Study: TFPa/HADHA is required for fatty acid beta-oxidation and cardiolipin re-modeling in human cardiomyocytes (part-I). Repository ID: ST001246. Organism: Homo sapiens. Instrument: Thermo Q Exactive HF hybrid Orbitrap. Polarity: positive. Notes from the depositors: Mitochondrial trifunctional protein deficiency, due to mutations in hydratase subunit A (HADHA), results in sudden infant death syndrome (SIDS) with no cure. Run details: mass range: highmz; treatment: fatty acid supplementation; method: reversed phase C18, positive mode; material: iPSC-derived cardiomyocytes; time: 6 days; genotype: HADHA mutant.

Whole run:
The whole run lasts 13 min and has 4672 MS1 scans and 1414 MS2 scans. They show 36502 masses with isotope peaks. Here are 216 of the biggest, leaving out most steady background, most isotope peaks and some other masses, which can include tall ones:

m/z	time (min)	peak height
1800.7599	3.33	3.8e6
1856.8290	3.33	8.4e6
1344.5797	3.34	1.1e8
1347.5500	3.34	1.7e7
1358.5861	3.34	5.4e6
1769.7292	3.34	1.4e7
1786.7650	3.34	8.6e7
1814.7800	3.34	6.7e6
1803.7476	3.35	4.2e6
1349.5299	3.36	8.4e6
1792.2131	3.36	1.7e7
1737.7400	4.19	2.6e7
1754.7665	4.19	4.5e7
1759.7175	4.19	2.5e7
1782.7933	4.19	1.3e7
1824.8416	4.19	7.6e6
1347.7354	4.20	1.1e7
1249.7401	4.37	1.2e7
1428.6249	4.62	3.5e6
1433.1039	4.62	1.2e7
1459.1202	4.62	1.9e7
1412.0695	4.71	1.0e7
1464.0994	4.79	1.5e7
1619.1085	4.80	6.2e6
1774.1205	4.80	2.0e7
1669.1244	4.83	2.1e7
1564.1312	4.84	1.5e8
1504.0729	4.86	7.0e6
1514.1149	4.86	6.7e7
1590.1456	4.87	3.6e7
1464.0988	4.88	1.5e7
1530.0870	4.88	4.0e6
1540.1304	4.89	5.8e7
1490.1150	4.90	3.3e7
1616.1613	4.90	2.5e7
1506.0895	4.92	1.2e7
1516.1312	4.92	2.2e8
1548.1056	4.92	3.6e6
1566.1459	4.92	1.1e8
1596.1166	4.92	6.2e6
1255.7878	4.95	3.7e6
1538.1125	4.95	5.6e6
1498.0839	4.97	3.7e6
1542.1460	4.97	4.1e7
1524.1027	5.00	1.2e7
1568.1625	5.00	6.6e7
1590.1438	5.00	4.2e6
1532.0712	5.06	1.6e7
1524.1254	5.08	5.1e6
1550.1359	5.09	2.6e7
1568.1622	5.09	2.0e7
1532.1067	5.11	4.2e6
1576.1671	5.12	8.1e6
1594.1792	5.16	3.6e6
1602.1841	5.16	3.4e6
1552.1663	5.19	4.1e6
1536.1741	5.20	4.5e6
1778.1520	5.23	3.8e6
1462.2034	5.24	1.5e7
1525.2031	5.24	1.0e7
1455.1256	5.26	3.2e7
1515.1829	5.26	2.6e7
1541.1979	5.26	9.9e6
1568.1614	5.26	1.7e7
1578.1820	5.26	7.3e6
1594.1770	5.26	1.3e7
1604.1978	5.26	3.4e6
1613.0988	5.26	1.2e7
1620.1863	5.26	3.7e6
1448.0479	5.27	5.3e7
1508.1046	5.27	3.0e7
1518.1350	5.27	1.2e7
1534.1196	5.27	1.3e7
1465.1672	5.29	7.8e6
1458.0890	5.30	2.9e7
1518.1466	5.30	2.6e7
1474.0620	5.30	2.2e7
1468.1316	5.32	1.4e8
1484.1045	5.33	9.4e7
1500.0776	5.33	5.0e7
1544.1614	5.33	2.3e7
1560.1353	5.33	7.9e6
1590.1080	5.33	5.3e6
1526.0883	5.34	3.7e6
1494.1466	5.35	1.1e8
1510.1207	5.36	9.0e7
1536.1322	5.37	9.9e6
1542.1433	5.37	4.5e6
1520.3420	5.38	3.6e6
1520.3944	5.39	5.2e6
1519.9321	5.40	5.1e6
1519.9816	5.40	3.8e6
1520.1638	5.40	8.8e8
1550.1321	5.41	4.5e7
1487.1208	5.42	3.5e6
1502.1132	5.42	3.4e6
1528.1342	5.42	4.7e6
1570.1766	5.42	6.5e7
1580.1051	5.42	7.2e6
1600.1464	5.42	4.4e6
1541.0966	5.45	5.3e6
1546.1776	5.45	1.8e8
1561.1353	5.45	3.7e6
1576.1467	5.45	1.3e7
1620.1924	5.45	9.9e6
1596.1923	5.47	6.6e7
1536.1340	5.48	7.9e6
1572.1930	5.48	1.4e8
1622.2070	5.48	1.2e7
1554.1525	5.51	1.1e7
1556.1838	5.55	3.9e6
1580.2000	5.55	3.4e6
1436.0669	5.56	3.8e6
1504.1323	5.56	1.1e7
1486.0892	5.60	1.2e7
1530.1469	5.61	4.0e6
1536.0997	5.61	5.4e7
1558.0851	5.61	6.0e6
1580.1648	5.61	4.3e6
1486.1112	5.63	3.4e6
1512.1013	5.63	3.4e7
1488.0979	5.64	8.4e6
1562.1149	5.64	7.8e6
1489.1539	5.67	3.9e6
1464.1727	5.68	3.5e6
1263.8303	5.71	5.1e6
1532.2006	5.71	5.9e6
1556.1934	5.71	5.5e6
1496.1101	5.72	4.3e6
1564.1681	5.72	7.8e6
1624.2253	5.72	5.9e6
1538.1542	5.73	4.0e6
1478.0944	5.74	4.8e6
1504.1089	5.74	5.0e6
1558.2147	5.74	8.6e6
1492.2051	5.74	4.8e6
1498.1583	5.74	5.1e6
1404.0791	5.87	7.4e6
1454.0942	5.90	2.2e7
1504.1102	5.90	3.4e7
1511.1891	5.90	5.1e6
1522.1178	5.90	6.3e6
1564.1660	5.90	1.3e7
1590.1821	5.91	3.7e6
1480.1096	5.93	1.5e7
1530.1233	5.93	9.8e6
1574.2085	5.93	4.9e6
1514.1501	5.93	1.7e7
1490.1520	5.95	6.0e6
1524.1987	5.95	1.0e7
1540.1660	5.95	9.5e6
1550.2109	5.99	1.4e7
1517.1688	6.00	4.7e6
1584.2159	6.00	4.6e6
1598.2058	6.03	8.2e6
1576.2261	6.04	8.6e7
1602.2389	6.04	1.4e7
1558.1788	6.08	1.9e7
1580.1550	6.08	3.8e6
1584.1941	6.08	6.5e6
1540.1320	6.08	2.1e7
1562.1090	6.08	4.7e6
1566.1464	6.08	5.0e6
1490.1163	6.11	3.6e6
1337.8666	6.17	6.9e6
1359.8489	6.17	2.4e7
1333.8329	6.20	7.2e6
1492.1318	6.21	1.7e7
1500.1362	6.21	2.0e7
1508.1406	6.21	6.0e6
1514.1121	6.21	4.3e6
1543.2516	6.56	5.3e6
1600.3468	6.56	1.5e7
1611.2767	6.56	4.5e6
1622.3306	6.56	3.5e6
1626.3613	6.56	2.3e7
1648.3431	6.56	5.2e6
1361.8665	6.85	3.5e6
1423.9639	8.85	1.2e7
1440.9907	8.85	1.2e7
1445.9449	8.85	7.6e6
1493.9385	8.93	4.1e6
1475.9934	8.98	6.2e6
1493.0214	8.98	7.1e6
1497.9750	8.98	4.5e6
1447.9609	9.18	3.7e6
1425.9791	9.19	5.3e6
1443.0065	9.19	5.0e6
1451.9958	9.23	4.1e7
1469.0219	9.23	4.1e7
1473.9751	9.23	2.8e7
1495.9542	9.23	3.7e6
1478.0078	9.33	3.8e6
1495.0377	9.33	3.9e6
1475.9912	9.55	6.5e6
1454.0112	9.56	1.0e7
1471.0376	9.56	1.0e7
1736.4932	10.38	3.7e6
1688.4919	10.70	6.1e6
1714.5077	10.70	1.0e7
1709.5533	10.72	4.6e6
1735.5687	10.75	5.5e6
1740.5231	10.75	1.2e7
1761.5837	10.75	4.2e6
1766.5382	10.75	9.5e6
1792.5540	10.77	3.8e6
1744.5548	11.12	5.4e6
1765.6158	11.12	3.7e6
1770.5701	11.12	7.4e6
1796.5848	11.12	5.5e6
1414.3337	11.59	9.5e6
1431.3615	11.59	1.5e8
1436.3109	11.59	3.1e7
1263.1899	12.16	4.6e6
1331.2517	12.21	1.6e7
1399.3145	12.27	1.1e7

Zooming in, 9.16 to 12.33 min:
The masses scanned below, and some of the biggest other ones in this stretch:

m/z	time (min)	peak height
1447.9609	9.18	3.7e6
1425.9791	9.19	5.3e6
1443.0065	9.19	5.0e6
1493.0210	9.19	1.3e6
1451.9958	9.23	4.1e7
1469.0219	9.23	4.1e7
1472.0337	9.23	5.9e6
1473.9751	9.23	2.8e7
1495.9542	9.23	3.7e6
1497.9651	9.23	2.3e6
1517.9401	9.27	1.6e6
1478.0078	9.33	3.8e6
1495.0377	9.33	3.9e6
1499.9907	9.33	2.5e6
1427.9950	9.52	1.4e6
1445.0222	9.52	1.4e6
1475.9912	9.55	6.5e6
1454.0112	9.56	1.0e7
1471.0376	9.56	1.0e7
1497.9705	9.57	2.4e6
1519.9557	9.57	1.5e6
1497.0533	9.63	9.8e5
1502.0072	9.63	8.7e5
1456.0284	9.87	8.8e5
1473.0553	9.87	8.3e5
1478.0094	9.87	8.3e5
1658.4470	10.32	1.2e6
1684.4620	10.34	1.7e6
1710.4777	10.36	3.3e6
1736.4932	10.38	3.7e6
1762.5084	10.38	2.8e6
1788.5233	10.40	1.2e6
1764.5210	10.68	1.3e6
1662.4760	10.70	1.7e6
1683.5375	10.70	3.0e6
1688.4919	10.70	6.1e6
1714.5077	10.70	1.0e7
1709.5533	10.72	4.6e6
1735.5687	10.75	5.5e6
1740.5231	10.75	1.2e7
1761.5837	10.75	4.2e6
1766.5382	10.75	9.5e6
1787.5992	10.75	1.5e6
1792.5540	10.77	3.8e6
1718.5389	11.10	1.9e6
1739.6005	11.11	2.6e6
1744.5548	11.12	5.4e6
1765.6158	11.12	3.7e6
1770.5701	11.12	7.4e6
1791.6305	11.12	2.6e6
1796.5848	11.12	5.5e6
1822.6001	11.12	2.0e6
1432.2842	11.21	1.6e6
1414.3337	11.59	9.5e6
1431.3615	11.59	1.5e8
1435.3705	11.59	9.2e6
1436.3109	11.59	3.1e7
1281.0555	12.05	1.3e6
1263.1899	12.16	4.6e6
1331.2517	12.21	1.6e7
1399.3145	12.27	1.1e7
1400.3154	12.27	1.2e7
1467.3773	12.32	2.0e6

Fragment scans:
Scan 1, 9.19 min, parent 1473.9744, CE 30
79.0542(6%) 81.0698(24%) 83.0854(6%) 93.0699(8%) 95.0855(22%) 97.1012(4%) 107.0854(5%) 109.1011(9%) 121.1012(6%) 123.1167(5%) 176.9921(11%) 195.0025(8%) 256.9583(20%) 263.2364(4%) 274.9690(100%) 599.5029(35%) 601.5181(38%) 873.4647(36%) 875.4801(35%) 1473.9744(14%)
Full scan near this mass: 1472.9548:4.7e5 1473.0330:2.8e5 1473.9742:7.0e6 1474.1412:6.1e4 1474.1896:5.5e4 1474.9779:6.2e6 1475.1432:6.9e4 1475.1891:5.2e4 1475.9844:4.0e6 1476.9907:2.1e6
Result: Probably CL 72:7, C81H144O17P2, as [M+Na]+. (p = 0.74)

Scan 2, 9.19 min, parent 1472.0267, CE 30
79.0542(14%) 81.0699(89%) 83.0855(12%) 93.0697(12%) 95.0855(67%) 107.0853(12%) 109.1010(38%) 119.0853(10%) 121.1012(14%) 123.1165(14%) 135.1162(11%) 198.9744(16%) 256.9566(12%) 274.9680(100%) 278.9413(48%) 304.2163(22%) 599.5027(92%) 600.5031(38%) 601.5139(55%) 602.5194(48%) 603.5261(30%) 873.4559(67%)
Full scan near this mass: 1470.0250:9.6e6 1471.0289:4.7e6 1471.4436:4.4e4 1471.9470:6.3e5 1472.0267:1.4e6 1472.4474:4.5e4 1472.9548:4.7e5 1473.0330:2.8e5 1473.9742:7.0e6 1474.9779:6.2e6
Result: By mass alone: 123.1165 C9H15+, 109.1010 C8H13+, 95.0855 C7H11+, 81.0699 C6H9+, 79.0542 C6H7+.

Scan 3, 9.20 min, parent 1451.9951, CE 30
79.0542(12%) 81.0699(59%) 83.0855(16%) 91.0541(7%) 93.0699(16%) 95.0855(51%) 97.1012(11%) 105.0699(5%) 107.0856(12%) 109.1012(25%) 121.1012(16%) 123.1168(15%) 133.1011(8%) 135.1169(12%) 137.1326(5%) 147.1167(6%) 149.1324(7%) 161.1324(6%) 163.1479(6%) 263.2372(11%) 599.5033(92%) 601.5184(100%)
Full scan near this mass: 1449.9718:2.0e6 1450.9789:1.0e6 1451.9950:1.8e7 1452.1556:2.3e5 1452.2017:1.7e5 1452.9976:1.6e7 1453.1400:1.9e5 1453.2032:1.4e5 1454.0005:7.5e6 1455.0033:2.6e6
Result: Appears at about the same time as scan 1, and the two masses fit one molecule, C81H144O17P2, as [M+Na]+ there and [M+H]+ here. The ion is then C81H145O17P2+.

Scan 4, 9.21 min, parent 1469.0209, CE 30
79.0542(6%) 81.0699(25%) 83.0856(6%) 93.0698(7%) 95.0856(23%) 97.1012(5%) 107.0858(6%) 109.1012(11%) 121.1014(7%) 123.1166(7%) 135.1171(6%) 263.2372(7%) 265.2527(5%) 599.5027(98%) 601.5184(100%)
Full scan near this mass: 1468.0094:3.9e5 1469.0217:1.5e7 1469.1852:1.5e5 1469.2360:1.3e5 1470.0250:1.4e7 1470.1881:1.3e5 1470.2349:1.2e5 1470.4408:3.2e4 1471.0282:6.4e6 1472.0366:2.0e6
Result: Appears at about the same time as scan 1, and the two masses fit one molecule, C81H144O17P2, as [M+Na]+ there and [M+NH4]+ here. The ion is then C81H148NO17P2+.

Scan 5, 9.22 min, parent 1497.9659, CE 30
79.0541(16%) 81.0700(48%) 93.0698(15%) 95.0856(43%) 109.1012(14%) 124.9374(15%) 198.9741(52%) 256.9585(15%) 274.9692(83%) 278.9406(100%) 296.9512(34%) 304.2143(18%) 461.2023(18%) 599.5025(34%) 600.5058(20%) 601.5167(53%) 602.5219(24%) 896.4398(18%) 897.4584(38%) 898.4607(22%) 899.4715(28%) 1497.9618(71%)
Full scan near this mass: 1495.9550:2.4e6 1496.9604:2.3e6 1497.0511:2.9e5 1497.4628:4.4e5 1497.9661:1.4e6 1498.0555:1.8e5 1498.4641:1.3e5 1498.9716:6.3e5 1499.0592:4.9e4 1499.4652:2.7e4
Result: By mass alone: 109.1012 C8H13+, 95.0856 C7H11+, 93.0698 C7H9+, 81.0700 C6H9+, 79.0541 C6H7+.

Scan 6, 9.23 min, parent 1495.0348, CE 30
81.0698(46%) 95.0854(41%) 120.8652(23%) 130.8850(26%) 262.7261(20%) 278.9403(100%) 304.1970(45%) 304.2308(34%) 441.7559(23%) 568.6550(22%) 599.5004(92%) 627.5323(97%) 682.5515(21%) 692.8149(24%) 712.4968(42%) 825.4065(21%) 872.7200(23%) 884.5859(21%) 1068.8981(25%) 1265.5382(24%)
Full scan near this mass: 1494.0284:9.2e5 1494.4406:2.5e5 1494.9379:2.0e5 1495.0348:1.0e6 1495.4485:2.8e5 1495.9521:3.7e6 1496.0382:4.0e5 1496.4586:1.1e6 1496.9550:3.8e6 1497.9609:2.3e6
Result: Ion formula probably C83H150NO17P2+. Some main peaks are unassigned, so the spectrum may be mixed.

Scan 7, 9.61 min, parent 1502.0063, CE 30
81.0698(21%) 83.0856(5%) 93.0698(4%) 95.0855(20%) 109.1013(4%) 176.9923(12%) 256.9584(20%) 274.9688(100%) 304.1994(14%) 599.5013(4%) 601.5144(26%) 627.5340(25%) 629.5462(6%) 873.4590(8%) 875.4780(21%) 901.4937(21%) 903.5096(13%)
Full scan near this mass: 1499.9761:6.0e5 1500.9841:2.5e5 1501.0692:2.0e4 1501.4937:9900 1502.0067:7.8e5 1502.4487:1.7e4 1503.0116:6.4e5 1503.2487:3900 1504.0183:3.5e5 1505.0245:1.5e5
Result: Tentatively the lipid CL 74:7 (C83H148O17P2, [M+Na]+). This ion alone may not settle the call. (p = 0.69)

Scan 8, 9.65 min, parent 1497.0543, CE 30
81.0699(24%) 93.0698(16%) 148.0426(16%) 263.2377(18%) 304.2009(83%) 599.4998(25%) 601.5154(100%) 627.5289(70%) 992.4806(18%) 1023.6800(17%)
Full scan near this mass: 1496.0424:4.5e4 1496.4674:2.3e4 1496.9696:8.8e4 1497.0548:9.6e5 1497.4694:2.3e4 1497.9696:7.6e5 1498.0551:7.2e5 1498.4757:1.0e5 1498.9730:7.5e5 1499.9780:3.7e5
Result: Comes out with scan 7, and together they fit one molecule, C83H148O17P2, as [M+Na]+ there and [M+NH4]+ here. That would make the ion C83H152NO17P2+.

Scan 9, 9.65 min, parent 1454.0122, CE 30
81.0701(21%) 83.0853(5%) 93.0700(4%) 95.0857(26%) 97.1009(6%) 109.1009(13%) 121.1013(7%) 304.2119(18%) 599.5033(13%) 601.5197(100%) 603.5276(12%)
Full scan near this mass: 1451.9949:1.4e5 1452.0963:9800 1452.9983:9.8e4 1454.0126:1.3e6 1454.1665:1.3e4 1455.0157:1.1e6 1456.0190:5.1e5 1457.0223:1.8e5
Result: Ion formula C81H147O17P2+; adduct and structure open. Some main peaks are unassigned, so the spectrum may be mixed.

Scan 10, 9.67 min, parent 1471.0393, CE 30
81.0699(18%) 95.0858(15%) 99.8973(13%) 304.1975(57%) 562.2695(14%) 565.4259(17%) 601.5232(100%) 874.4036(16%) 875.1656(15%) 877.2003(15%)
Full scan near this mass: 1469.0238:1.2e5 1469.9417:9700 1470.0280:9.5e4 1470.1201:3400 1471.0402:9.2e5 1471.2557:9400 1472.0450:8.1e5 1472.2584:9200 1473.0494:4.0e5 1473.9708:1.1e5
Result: Appears at about the same time as scan 9, and the two masses fit one molecule, C81H146O17P2, as [M+H]+ there and [M+NH4]+ here. That would make the ion C81H150NO17P2+.

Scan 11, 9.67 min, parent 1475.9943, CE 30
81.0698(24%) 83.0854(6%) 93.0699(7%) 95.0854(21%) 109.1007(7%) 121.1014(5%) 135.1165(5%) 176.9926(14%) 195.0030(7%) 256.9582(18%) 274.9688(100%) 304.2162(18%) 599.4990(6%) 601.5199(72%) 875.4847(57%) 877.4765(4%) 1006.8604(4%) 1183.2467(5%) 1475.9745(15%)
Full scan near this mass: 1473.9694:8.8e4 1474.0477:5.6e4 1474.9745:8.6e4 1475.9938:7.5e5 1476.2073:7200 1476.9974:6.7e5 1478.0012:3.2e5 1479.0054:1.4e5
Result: Appears at about the same time as scan 9, and the two masses fit one molecule, C81H146O17P2, as [M+H]+ there and [M+Na]+ here. Tentatively the lipid CL 72:6 (C81H146O17P2, [M+Na]+). (p = 0.57)

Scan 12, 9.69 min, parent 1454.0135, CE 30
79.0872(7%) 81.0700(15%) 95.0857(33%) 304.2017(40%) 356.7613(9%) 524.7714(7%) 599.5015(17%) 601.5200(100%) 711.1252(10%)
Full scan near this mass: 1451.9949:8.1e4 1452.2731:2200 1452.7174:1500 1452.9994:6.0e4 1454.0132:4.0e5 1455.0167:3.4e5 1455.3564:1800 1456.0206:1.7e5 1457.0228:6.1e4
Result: Comes out with scan 11, and together they fit one molecule, C81H146O17P2, as [M+Na]+ there and [M+H]+ here. That would make the ion C81H147O17P2+.

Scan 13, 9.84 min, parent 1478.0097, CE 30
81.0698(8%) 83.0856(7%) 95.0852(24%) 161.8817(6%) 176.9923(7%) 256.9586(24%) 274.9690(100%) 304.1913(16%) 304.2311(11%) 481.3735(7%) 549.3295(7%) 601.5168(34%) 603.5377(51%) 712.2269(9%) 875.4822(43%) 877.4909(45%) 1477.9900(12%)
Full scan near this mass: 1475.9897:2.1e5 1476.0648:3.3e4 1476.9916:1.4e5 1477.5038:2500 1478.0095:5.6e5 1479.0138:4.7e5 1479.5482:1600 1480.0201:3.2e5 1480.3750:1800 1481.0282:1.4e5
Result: Tentatively the lipid CL 72:5 (C81H148O17P2, [M+Na]+). (p = 0.55)

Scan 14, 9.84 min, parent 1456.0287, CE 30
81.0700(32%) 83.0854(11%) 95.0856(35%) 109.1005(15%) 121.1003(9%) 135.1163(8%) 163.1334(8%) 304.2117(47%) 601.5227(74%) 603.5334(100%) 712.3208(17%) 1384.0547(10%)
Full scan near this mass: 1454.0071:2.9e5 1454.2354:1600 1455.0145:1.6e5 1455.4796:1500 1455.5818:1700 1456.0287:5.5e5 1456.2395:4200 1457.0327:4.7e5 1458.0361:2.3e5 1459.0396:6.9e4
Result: Appears at about the same time as scan 13, and together they fit one molecule, C81H148O17P2, as [M+Na]+ there and [M+H]+ here. The ion is then C81H149O17P2+.

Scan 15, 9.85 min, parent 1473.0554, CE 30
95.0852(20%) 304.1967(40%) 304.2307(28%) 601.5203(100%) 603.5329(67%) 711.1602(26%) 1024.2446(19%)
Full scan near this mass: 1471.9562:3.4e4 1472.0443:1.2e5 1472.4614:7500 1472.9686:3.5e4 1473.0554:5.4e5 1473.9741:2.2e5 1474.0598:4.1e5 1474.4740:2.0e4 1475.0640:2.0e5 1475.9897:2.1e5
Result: Appears at about the same time as scan 13, and together they fit one molecule, C81H148O17P2, as [M+Na]+ there and [M+NH4]+ here. That would make the ion C81H152NO17P2+.

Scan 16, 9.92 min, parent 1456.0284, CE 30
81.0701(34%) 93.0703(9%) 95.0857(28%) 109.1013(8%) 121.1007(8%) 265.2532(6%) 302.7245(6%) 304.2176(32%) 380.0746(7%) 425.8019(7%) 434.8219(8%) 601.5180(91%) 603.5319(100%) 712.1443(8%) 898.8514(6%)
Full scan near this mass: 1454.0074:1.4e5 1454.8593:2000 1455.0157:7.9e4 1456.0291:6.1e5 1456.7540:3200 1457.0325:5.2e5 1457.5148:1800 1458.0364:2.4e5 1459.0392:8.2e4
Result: Elutes with scan 13, and together they fit one molecule, C81H148O17P2, as [M+Na]+ there and [M+H]+ here. That would make the ion C81H149O17P2+.

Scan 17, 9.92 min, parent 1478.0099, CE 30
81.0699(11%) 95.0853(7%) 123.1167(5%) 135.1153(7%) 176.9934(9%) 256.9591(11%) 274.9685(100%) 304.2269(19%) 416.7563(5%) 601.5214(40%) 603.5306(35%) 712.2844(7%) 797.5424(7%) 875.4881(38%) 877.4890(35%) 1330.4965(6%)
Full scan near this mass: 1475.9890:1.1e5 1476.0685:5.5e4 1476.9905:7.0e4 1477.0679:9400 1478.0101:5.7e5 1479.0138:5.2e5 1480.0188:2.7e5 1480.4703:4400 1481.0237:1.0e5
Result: Ion formula probably C81H148NaO17P2+.

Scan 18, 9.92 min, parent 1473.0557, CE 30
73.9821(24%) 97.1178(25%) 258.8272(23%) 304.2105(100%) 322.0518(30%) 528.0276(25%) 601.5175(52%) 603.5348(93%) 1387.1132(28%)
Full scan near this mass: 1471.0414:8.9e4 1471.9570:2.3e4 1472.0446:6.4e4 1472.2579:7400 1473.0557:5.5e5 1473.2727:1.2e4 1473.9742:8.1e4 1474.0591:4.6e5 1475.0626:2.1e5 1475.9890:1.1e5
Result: Elutes with scan 13, and the two masses fit one molecule, C81H148O17P2, as [M+Na]+ there and [M+NH4]+ here. The ion is then C81H152NO17P2+.

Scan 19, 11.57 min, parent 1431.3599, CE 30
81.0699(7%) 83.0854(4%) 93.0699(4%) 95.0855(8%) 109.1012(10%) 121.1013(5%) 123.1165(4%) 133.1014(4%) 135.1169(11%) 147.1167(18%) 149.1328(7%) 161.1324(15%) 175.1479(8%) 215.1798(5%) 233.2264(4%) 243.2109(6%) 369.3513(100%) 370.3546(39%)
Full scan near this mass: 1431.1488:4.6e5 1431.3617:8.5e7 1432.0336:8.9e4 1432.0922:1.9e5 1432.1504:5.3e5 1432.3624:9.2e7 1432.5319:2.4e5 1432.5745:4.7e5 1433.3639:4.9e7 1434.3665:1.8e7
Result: By mass alone: 161.1324 C12H17+, 147.1167 C11H15+, 135.1169 C10H15+, 109.1012 C8H13+, 95.0855 C7H11+.

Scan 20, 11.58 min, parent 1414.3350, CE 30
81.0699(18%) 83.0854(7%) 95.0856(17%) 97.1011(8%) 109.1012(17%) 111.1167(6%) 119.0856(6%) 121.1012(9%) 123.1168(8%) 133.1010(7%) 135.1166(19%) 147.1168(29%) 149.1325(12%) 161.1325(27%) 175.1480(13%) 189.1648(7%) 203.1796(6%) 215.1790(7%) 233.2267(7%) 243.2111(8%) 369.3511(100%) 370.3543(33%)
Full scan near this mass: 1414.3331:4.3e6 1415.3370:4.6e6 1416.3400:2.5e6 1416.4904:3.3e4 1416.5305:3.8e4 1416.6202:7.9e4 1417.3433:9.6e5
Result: By mass alone: 161.1325 C12H17+, 147.1168 C11H15+, 135.1166 C10H15+, 109.1012 C8H13+, 81.0699 C6H9+.

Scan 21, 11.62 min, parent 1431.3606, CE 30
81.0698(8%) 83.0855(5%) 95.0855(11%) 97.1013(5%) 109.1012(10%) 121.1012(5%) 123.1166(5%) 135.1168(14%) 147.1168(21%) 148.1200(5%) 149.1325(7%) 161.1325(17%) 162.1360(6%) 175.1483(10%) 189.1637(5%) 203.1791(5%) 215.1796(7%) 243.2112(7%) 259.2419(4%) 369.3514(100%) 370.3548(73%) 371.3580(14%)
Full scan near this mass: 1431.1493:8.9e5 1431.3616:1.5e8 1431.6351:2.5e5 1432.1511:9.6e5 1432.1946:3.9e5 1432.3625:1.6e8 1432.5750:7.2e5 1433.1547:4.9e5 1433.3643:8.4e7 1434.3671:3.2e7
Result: By mass alone: 161.1325 C12H17+, 147.1168 C11H15+, 135.1168 C10H15+, 109.1012 C8H13+, 95.0855 C7H11+.

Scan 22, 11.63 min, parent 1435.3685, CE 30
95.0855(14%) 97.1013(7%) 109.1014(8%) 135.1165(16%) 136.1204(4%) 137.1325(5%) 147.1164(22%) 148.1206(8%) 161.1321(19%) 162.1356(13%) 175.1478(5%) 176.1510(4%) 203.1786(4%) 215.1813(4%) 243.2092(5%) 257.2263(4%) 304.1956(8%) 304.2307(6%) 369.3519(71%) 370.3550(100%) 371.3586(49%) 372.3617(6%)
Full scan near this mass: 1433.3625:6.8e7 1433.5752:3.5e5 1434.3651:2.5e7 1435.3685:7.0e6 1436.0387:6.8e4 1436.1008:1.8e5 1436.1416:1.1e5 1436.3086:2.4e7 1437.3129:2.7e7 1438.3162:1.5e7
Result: By mass alone: 161.1321 C12H17+, 147.1164 C11H15+, 135.1165 C10H15+, 109.1014 C8H13+, 95.0855 C7H11+.

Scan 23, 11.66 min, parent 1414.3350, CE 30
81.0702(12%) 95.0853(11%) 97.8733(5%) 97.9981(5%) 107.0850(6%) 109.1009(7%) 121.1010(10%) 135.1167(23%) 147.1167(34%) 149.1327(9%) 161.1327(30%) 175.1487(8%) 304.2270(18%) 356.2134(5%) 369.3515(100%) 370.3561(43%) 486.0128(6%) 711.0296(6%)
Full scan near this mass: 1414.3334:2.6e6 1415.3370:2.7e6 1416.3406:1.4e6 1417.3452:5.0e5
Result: By mass alone: 161.1327 C12H17+, 147.1167 C11H15+, 135.1167 C10H15+, 95.0853 C7H11+, 81.0702 C6H9+.

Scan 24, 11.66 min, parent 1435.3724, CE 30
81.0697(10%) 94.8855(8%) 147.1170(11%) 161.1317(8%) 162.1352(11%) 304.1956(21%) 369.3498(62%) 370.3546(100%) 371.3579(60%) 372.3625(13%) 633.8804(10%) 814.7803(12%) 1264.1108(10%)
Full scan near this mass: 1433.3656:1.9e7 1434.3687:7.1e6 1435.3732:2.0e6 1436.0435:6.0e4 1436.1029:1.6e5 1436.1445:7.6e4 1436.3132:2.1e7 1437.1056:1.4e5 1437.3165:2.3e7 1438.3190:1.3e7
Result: By mass alone: 161.1317 C12H17+, 147.1170 C11H15+, 81.0697 C6H9+.

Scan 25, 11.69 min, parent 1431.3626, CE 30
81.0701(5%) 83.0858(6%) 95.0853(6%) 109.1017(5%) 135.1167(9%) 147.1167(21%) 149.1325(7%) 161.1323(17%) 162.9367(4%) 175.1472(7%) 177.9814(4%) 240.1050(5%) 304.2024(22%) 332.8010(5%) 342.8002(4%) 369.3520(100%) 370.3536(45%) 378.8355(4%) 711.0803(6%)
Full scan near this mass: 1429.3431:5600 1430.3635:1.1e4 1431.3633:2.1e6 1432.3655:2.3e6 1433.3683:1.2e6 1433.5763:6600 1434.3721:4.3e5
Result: By mass alone: 161.1323 C12H17+, 149.1325 C11H17+, 147.1167 C11H15+, 135.1167 C10H15+, 95.0853 C7H11+.

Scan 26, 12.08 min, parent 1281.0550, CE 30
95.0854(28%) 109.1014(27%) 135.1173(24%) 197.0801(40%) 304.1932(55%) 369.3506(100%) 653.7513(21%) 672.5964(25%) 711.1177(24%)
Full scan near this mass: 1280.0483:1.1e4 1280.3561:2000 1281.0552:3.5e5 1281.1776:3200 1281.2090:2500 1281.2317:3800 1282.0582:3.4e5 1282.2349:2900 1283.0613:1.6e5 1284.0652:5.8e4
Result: By mass alone: 135.1173 C10H15+, 109.1014 C8H13+, 95.0854 C7H11+.

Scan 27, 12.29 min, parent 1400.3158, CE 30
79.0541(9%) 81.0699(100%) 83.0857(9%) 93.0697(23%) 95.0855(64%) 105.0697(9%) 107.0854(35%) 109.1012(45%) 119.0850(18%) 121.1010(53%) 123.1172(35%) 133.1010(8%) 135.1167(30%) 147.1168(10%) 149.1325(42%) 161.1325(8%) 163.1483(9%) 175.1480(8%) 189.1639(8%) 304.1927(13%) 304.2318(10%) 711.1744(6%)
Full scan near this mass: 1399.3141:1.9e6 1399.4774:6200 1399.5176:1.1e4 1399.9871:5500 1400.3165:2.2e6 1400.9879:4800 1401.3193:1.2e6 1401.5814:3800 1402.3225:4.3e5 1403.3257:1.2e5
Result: By mass alone: 149.1325 C11H17+, 121.1010 C9H13+, 109.1012 C8H13+, 95.0855 C7H11+, 81.0699 C6H9+.

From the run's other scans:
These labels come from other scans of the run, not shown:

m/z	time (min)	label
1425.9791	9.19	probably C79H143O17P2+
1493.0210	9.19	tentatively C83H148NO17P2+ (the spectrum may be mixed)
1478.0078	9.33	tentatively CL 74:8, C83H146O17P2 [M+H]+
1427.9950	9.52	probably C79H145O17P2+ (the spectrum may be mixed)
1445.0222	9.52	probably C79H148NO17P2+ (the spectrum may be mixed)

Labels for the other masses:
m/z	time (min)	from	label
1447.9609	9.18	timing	probably [M+Na]+ of the molecule that gives 1425.9791 (C79H142O17P2)
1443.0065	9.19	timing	probably [M+NH4]+ of the molecule that gives 1425.9791 (C79H142O17P2)
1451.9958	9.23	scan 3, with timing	probably [M+H]+ of the molecule that gives 1473.9751 (likely CL 72:7)
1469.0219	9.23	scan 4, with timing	probably [M+NH4]+ of the molecule that gives 1473.9751 (likely CL 72:7)
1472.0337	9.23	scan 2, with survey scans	probably an isotope peak of 1469.0219
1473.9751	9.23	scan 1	likely CL 72:7, C81H144O17P2 [M+Na]+
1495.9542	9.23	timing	probably [M+2Na-H]+ of the molecule that gives 1473.9751 (likely CL 72:7)
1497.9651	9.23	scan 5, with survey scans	probably an isotope peak of 1495.9542
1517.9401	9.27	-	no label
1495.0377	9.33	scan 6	tentatively C83H150NO17P2+ (the spectrum may be mixed)
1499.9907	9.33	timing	probably [M+Na]+ of the molecule that gives 1478.0078 (tentatively CL 74:8)
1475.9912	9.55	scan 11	tentatively CL 72:6, C81H146O17P2 [M+Na]+
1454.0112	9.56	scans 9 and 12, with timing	probably [M+H]+ of the molecule that gives 1475.9912 (tentatively CL 72:6)
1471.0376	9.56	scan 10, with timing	probably [M+NH4]+ of the molecule that gives 1475.9912 (tentatively CL 72:6)
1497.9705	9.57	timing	probably [M+2Na-H]+ of the molecule that gives 1475.9912 (tentatively CL 72:6)
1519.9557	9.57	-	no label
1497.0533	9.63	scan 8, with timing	probably [M+NH4]+ of the molecule that gives 1502.0072 (tentatively CL 74:7)
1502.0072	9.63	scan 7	tentatively CL 74:7, C83H148O17P2 [M+Na]+
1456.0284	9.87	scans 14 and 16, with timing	probably [M+H]+ of the molecule that gives 1478.0094 (tentatively CL 72:5)
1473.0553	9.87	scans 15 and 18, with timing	probably [M+NH4]+ of the molecule that gives 1478.0094 (tentatively CL 72:5)
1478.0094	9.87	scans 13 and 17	tentatively CL 72:5, C81H148O17P2 [M+Na]+
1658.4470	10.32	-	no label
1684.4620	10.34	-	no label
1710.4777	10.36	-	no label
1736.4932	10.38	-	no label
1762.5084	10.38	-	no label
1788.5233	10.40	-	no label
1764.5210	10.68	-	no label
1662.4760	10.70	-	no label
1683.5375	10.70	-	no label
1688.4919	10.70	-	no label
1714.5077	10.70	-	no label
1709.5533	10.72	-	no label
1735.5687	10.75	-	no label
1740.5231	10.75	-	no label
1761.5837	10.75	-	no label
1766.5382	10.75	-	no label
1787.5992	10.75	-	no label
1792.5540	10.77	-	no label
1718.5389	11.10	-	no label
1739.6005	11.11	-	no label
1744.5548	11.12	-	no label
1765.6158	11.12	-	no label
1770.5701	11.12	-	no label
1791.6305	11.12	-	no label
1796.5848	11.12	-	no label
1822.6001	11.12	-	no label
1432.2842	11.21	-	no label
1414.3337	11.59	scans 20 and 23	no label
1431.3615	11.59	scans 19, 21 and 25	no label
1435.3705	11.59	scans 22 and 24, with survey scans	probably an isotope peak of 1431.3615
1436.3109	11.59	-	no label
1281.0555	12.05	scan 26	no label
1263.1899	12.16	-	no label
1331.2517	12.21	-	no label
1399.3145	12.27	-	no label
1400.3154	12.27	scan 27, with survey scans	probably an isotope peak of 1399.3145
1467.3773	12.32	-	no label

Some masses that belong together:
- At 9.19 min, 3 masses probably come from one molecule, C79H142O17P2: 1425.9791 [M+H]+, 1447.9609 [M+Na]+ and 1443.0065 [M+NH4]+.
- At 9.23 min, 4 masses probably come from one molecule, likely CL 72:7 (C81H144O17P2): 1473.9751 [M+Na]+, 1451.9958 [M+H]+, 1469.0219 [M+NH4]+ and 1495.9542 [M+2Na-H]+.
- At 9.33 min, 2 masses probably come from one molecule, tentatively CL 74:8 (C83H146O17P2): 1478.0078 [M+H]+ and 1499.9907 [M+Na]+.
- At 9.55 min, 4 masses probably come from one molecule, tentatively CL 72:6 (C81H146O17P2): 1475.9912 [M+Na]+, 1454.0112 [M+H]+, 1471.0376 [M+NH4]+ and 1497.9705 [M+2Na-H]+.
- At 9.63 min, 2 masses probably come from one molecule, tentatively CL 74:7 (C83H148O17P2): 1502.0072 [M+Na]+ and 1497.0533 [M+NH4]+.
- At 9.87 min, 3 masses probably come from one molecule, tentatively CL 72:5 (C81H148O17P2): 1478.0094 [M+Na]+, 1456.0284 [M+H]+ and 1473.0553 [M+NH4]+.